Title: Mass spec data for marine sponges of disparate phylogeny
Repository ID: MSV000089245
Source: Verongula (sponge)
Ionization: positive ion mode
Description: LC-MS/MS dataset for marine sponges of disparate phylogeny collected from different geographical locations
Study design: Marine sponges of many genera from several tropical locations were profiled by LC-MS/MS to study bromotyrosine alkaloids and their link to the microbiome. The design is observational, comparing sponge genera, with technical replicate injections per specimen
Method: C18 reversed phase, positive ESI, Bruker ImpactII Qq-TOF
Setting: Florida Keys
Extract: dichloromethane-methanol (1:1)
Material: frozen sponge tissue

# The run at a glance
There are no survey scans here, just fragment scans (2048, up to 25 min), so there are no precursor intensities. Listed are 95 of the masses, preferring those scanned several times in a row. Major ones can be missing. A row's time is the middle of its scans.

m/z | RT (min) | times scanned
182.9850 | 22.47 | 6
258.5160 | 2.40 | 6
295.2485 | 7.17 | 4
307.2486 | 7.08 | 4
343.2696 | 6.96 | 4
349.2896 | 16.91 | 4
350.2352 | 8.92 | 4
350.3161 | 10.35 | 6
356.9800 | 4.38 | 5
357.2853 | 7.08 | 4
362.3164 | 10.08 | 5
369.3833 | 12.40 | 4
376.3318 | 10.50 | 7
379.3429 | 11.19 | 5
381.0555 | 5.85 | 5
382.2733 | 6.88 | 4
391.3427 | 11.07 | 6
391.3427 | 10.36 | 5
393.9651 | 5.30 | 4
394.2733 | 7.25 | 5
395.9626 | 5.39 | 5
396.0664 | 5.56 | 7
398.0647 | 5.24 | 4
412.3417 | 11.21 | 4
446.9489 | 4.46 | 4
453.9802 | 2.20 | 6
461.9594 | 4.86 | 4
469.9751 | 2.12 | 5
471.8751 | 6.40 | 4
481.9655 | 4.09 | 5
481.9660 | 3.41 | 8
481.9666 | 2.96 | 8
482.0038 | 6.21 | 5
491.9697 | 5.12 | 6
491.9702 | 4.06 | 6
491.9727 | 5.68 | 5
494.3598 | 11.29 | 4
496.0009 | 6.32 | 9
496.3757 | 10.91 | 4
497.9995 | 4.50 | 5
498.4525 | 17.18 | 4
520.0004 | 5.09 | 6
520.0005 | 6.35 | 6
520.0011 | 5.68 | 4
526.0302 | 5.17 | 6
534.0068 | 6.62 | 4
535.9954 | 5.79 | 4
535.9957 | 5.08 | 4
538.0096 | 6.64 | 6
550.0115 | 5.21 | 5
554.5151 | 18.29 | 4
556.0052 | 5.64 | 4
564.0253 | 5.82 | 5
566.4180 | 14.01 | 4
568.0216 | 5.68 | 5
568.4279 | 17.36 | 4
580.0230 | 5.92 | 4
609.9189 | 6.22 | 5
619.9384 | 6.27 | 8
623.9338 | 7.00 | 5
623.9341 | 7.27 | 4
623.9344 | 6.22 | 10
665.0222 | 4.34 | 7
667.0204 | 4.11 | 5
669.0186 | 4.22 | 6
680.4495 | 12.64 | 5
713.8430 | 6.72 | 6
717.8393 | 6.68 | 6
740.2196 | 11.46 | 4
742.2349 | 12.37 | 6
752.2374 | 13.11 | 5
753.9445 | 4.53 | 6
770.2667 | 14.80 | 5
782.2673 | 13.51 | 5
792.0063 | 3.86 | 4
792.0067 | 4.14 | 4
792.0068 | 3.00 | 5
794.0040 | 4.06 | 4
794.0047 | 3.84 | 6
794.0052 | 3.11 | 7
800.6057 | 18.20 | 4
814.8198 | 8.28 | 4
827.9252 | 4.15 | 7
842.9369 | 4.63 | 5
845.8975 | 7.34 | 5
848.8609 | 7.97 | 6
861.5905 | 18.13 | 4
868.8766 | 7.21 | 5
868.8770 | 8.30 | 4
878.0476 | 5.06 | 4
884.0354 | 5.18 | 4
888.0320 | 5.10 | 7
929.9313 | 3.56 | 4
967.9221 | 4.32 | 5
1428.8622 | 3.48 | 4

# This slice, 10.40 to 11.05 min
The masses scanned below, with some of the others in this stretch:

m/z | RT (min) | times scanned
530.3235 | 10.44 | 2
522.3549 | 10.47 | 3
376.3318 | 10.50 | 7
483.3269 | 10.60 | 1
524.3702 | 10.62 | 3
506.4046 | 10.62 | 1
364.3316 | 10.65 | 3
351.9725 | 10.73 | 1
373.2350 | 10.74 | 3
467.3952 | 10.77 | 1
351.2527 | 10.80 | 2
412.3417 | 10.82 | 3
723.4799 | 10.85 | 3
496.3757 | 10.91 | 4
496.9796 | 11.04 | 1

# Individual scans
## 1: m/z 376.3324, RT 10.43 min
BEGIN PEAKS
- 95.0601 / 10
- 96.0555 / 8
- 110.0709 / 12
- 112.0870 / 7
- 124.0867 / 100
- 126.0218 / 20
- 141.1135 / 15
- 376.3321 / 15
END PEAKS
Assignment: Tentatively the lipid FA 18:1 amide of histamine (C23H41N3O, [M+H]+). Confidence 0.63.
Peaks: m/z 95.0601 C5H7N2+; m/z 96.0555 C4H6N3+; m/z 110.0709 C5H8N3+; m/z 112.0870 C5H10N3+; m/z 124.0867 C6H10N3+; m/z 376.3321 C23H42N3O+ (precursor)

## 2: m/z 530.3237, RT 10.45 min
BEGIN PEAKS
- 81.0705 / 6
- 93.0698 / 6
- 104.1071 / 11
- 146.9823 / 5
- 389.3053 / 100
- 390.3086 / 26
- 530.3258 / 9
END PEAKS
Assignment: Lipid LPE 22:4 (C27H48NO7P, [M+H]+); chains and positions are not fixed. Confidence 0.93.
Peaks: m/z 81.0705 C6H9+; m/z 93.0698 C7H9+; m/z 104.1071 C5H14NO+; m/z 389.3053 C25H41O3+; m/z 530.3258 C27H49NO7P+ (precursor)

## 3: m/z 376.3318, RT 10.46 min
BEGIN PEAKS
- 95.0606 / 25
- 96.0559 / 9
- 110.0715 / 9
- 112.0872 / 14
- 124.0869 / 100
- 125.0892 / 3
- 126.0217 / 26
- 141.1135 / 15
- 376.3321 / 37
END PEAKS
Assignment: Tentatively the lipid FA 18:1 amide of histamine (C23H41N3O, [M+H]+). Confidence 0.64.
Peaks: m/z 95.0606 C5H7N2+; m/z 96.0559 C4H6N3+; m/z 110.0715 C5H8N3+; m/z 112.0872 C5H10N3+; m/z 124.0869 C6H10N3+; m/z 376.3321 C23H42N3O+ (precursor)

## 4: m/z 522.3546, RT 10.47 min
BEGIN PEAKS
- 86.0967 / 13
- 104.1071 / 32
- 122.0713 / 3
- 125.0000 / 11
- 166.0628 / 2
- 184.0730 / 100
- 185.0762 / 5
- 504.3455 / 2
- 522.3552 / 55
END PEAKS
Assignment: Fragments are those of a lysophosphatidylcholine. Mass fits LPC 18:1, C26H52NO7P, as [M+H]+.
Peaks: m/z 86.0967 C5H12N+; m/z 104.1071 C5H14NO+; m/z 125.0000 C2H6O4P+; m/z 184.0730 C5H15NO4P+; m/z 522.3552 C26H53NO7P+ (precursor)

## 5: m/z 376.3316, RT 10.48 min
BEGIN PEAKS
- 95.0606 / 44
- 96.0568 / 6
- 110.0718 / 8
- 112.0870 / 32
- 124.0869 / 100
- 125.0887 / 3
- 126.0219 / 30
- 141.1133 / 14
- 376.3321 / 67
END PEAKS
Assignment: Tentatively the lipid FA 18:1 amide of histamine (C23H41N3O, [M+H]+). Confidence 0.65.
Peaks: m/z 95.0606 C5H7N2+; m/z 110.0718 C5H8N3+; m/z 112.0870 C5H10N3+; m/z 124.0869 C6H10N3+; m/z 376.3321 C23H42N3O+ (precursor)

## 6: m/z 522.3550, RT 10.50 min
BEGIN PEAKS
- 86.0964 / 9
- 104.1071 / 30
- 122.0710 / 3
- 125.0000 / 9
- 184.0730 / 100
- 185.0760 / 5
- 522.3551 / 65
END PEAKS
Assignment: Fragments are those of a lysophosphatidylcholine. Mass fits LPC 18:1, C26H52NO7P, as [M+H]+. Double-bond position and branching are not determined.
Peaks: m/z 86.0964 C5H12N+; m/z 104.1071 C5H14NO+; m/z 125.0000 C2H6O4P+; m/z 184.0730 C5H15NO4P+; m/z 522.3551 C26H53NO7P+ (precursor)

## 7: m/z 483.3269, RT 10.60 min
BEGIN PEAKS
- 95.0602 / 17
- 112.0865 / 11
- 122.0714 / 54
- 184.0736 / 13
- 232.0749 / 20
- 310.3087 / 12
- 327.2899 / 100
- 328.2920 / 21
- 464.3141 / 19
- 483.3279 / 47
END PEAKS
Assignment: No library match. Formula: undetermined. Small ions: 122.0714 C6H8N3+, 112.0865 C5H10N3+, 95.0602 C5H7N2+.

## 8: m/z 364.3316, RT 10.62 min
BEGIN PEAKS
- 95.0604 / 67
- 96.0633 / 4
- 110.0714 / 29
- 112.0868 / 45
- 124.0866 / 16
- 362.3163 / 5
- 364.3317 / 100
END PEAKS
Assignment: Likely formula C22H41N3O ([M+H]+, ion C22H42N3O+). Confidence 0.98. Likely class: Fatty Acyls.
Peaks: m/z 95.0604 C5H7N2+; m/z 110.0714 C5H8N3+; m/z 112.0868 C5H10N3+; m/z 124.0866 C6H10N3+; m/z 364.3317 C22H42N3O+ (precursor)

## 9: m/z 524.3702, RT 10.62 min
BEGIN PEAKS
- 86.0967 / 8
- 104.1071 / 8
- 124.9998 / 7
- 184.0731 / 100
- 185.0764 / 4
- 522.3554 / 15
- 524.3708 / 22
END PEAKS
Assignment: lysophosphatidylcholine; LPC 18:0; C26H54NO7P; [M+H]+. Branching and the place of the chain on the backbone are not determined.
Peaks: m/z 86.0967 C5H12N+; m/z 104.1071 C5H14NO+; m/z 124.9998 C2H6O4P+; m/z 184.0731 C5H15NO4P+; m/z 524.3708 C26H55NO7P+ (precursor)

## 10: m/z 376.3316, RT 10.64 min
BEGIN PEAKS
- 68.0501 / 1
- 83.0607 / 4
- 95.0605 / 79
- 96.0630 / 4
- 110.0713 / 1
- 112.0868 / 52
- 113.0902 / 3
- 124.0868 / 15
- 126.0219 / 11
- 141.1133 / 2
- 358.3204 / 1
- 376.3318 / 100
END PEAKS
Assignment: Likely formula C23H41N3O ([M+H]+, ion C23H42N3O+). Confidence 0.96. Likely class: Fatty Acyls.
Peaks: m/z 83.0607 C4H7N2+; m/z 95.0605 C5H7N2+; m/z 112.0868 C5H10N3+; m/z 124.0868 C6H10N3+; m/z 376.3318 C23H42N3O+ (precursor)

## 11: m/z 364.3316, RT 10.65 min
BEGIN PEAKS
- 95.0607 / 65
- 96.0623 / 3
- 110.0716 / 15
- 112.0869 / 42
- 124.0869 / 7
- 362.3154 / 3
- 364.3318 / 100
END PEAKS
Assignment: Likely formula C22H41N3O ([M+H]+, ion C22H42N3O+). Confidence 0.99. Likely class: Fatty Acyls.
Peaks: m/z 95.0607 C5H7N2+; m/z 110.0716 C5H8N3+; m/z 112.0869 C5H10N3+; m/z 124.0869 C6H10N3+; m/z 364.3318 C22H42N3O+ (precursor)

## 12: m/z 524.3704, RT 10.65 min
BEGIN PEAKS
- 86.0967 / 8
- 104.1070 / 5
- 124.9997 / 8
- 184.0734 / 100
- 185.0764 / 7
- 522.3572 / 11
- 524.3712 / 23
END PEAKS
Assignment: Fragments are those of a lysophosphatidylcholine. Mass fits LPC 18:0, C26H54NO7P, as [M+H]+. The spectrum gives chain length, not branching or attachment site.
Peaks: m/z 86.0967 C5H12N+; m/z 104.1070 C5H14NO+; m/z 124.9997 C2H6O4P+; m/z 184.0734 C5H15NO4P+; m/z 524.3712 C26H55NO7P+ (precursor)

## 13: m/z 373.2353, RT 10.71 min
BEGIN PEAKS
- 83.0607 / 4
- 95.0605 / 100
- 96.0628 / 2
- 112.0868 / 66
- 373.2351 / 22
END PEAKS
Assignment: Ion formula C21H34NaO4+; adduct and structure open. This ion alone may not settle the call. Some main peaks are unassigned, so the spectrum may be mixed.

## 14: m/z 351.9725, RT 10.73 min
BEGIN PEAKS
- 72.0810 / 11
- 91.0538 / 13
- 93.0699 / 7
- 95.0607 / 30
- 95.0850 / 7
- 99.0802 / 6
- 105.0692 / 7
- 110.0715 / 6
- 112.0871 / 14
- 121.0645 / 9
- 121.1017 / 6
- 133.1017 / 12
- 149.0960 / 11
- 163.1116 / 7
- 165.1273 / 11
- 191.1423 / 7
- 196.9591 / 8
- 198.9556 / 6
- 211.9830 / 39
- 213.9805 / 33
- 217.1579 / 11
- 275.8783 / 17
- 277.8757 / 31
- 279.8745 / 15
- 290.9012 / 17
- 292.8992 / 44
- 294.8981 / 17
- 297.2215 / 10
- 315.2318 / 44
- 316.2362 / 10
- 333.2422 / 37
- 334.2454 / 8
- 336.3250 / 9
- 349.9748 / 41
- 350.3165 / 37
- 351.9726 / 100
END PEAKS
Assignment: Reads as inorganic or metal-containing ion. Confidence 0.80.

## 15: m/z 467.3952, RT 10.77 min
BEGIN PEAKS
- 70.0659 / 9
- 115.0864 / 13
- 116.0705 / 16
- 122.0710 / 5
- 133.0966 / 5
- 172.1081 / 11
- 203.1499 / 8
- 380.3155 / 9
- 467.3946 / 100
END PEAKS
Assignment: Likely formula C26H50N4O3 ([M+H]+, ion C26H51N4O3+). Confidence 0.72.
Peaks: m/z 70.0659 C4H8N+; m/z 115.0864 C5H11N2O+; m/z 116.0705 C5H10NO2+; m/z 122.0710 C6H8N3+; m/z 133.0966 C5H13N2O2+; m/z 172.1081 C7H14N3O2+; m/z 203.1499 C8H19N4O2+; m/z 380.3155 C23H42NO3+; m/z 467.3946 C26H51N4O3+ (precursor)

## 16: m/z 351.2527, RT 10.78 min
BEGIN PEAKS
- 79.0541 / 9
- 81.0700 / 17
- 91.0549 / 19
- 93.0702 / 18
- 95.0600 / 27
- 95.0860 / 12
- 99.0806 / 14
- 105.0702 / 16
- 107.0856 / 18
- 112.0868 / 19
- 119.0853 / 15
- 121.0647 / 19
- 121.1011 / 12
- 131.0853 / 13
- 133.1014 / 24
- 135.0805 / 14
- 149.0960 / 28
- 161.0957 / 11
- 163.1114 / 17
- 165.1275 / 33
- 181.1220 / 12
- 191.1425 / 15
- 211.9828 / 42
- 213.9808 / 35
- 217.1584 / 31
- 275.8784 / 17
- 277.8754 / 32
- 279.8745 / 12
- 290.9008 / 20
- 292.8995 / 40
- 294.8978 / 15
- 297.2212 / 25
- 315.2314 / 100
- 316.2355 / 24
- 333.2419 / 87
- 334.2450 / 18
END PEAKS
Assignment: Likely formula C21H34O4 ([M+H]+, ion C21H35O4+). Confidence 0.77.
Peaks: m/z 79.0541 C6H7+; m/z 81.0700 C6H9+; m/z 91.0549 C7H7+; m/z 93.0702 C7H9+; m/z 95.0860 C7H11+; m/z 99.0806 C6H11O+; m/z 105.0702 C8H9+; m/z 107.0856 C8H11+; m/z 119.0853 C9H11+; m/z 121.0647 C8H9O+; m/z 121.1011 C9H13+; m/z 131.0853 C10H11+; m/z 133.1014 C10H13+; m/z 135.0805 C9H11O+; m/z 149.0960 C10H13O+; m/z 161.0957 C11H13O+; m/z 163.1114 C11H15O+; m/z 165.1275 C11H17O+; m/z 181.1220 C11H17O2+; m/z 191.1425 C13H19O+; m/z 217.1584 C15H21O+; m/z 297.2212 C21H29O+; m/z 315.2314 C21H31O2+; m/z 333.2419 C21H33O3+

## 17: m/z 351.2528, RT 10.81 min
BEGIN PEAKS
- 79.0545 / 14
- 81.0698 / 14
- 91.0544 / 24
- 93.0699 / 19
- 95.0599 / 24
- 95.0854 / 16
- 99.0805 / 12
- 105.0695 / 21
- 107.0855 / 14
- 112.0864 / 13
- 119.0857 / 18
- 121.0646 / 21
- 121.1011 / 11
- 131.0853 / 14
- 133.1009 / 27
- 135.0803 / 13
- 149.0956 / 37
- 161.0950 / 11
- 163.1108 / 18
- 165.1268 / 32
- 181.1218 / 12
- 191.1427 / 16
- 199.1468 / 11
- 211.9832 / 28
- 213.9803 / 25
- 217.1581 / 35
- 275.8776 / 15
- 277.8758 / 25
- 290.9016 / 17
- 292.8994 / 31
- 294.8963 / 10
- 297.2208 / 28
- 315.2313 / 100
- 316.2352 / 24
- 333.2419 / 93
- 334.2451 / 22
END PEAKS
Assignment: Ion formula C21H35O4+; adduct and structure open. Confidence 1.00.
Peaks: m/z 79.0545 C6H7+; m/z 81.0698 C6H9+; m/z 91.0544 C7H7+; m/z 93.0699 C7H9+; m/z 95.0854 C7H11+; m/z 99.0805 C6H11O+; m/z 105.0695 C8H9+; m/z 107.0855 C8H11+; m/z 119.0857 C9H11+; m/z 121.0646 C8H9O+; m/z 121.1011 C9H13+; m/z 131.0853 C10H11+; m/z 133.1009 C10H13+; m/z 135.0803 C9H11O+; m/z 149.0956 C10H13O+; m/z 165.1268 C11H17O+; m/z 181.1218 C11H17O2+; m/z 191.1427 C13H19O+; m/z 217.1581 C15H21O+; m/z 297.2208 C21H29O+; m/z 315.2313 C21H31O2+; m/z 333.2419 C21H33O3+

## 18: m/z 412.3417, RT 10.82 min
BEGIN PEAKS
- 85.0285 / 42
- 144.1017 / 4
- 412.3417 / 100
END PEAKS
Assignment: Ion formula C24H46NO4+; adduct and structure open. Confidence 1.00. Likely class: Fatty Acyls.
Peaks: m/z 85.0285 C4H5O2+; m/z 144.1017 C7H14NO2+; m/z 412.3417 C24H46NO4+ (precursor)

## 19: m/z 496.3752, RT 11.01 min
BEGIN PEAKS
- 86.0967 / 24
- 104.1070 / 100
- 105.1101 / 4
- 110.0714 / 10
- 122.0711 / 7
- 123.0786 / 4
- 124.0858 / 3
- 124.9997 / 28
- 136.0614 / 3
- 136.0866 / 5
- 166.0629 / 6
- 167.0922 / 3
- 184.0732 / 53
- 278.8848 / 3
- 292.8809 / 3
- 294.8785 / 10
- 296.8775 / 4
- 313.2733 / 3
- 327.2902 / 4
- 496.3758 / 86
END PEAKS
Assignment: Likely the lipid LPC O-17:0 (C25H54NO6P, [M+H]+). Confidence 0.77.
Peaks: m/z 86.0967 C5H12N+; m/z 104.1070 C5H14NO+; m/z 124.9997 C2H6O4P+; m/z 166.0629 C5H13NO3P+; m/z 184.0732 C5H15NO4P+; m/z 327.2902 C20H39O3+; m/z 496.3758 C25H55NO6P+ (precursor)

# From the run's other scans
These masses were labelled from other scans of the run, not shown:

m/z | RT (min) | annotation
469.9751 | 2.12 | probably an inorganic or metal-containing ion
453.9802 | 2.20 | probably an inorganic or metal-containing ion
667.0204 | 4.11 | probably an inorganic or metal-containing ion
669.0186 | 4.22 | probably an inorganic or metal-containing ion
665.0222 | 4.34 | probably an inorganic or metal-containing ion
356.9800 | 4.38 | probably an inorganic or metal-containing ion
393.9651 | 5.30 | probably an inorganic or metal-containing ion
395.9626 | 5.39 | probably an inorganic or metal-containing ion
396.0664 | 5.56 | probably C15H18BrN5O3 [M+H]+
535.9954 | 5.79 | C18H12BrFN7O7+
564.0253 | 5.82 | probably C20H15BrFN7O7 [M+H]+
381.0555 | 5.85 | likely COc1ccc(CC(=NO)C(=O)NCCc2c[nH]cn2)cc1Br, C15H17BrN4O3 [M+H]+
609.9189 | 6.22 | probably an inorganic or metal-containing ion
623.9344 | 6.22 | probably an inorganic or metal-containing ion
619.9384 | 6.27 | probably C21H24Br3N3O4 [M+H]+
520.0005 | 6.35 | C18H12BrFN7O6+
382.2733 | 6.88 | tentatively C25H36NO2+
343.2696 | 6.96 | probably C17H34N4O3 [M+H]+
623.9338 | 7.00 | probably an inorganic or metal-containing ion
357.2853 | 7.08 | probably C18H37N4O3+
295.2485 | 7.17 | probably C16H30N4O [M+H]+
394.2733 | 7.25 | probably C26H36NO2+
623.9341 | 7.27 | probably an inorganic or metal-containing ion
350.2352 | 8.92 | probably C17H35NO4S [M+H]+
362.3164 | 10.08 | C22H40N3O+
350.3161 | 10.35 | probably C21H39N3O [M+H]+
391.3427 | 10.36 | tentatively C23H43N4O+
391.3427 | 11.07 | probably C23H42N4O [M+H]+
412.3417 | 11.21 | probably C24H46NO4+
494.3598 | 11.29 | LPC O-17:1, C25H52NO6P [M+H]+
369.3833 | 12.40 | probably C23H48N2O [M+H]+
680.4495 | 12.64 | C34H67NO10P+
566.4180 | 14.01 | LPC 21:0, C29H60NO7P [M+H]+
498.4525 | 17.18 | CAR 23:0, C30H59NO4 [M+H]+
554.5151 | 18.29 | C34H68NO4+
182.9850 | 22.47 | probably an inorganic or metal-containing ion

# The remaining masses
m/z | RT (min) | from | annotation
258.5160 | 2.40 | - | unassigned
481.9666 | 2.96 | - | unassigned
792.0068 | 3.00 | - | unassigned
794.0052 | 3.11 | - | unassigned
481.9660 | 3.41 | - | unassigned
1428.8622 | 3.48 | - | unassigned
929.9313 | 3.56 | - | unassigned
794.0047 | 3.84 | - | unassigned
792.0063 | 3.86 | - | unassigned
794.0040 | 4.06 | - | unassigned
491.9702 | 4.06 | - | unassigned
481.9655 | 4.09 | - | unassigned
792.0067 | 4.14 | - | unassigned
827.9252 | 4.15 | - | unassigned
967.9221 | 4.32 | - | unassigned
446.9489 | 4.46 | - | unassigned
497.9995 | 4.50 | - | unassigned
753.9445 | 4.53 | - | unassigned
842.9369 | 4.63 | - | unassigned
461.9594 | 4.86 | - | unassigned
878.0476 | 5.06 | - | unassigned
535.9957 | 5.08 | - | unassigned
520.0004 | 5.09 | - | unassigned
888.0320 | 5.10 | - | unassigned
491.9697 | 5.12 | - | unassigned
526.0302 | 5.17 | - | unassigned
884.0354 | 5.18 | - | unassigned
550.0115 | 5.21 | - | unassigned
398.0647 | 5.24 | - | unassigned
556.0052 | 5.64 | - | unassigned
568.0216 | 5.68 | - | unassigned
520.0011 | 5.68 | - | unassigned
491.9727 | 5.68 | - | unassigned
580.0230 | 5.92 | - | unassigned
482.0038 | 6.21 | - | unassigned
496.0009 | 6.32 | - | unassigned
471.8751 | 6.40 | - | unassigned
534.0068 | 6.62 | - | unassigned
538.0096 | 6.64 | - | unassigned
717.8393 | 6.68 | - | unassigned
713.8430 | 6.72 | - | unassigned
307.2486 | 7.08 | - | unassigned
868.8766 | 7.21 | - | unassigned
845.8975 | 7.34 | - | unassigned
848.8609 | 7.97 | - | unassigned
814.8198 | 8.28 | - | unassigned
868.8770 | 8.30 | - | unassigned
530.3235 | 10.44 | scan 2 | LPE 22:4, C27H48NO7P [M+H]+
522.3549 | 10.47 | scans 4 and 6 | LPC 18:1, C26H52NO7P [M+H]+
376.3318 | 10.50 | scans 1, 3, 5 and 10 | tentatively FA 18:1 amide of histamine, C23H41N3O [M+H]+
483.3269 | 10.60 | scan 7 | unassigned
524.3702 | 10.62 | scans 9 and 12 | LPC 18:0, C26H54NO7P [M+H]+
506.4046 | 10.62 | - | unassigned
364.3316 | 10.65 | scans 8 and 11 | probably C22H41N3O [M+H]+
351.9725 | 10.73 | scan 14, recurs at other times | probably an inorganic or metal-containing ion (perhaps background, or a peak's tail)
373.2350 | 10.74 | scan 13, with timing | probably [M+Na]+ of the molecule that gives 351.2527 (C21H34O4)
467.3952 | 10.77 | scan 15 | probably C26H50N4O3 [M+H]+
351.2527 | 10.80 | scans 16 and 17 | probably C21H34O4 [M+H]+
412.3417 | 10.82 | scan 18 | C24H46NO4+
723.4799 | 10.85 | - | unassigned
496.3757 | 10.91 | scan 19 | likely LPC O-17:0, C25H54NO6P [M+H]+
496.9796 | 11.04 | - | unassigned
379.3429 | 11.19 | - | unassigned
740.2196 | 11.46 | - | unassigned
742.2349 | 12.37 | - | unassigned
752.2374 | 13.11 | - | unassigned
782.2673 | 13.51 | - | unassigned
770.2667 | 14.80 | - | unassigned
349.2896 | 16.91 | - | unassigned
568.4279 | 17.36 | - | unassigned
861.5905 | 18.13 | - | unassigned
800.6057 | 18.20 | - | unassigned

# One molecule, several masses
- At 10.80 min, 2 masses probably come from one molecule, C21H34O4: 351.2527 [M+H]+ and 373.2350 [M+Na]+.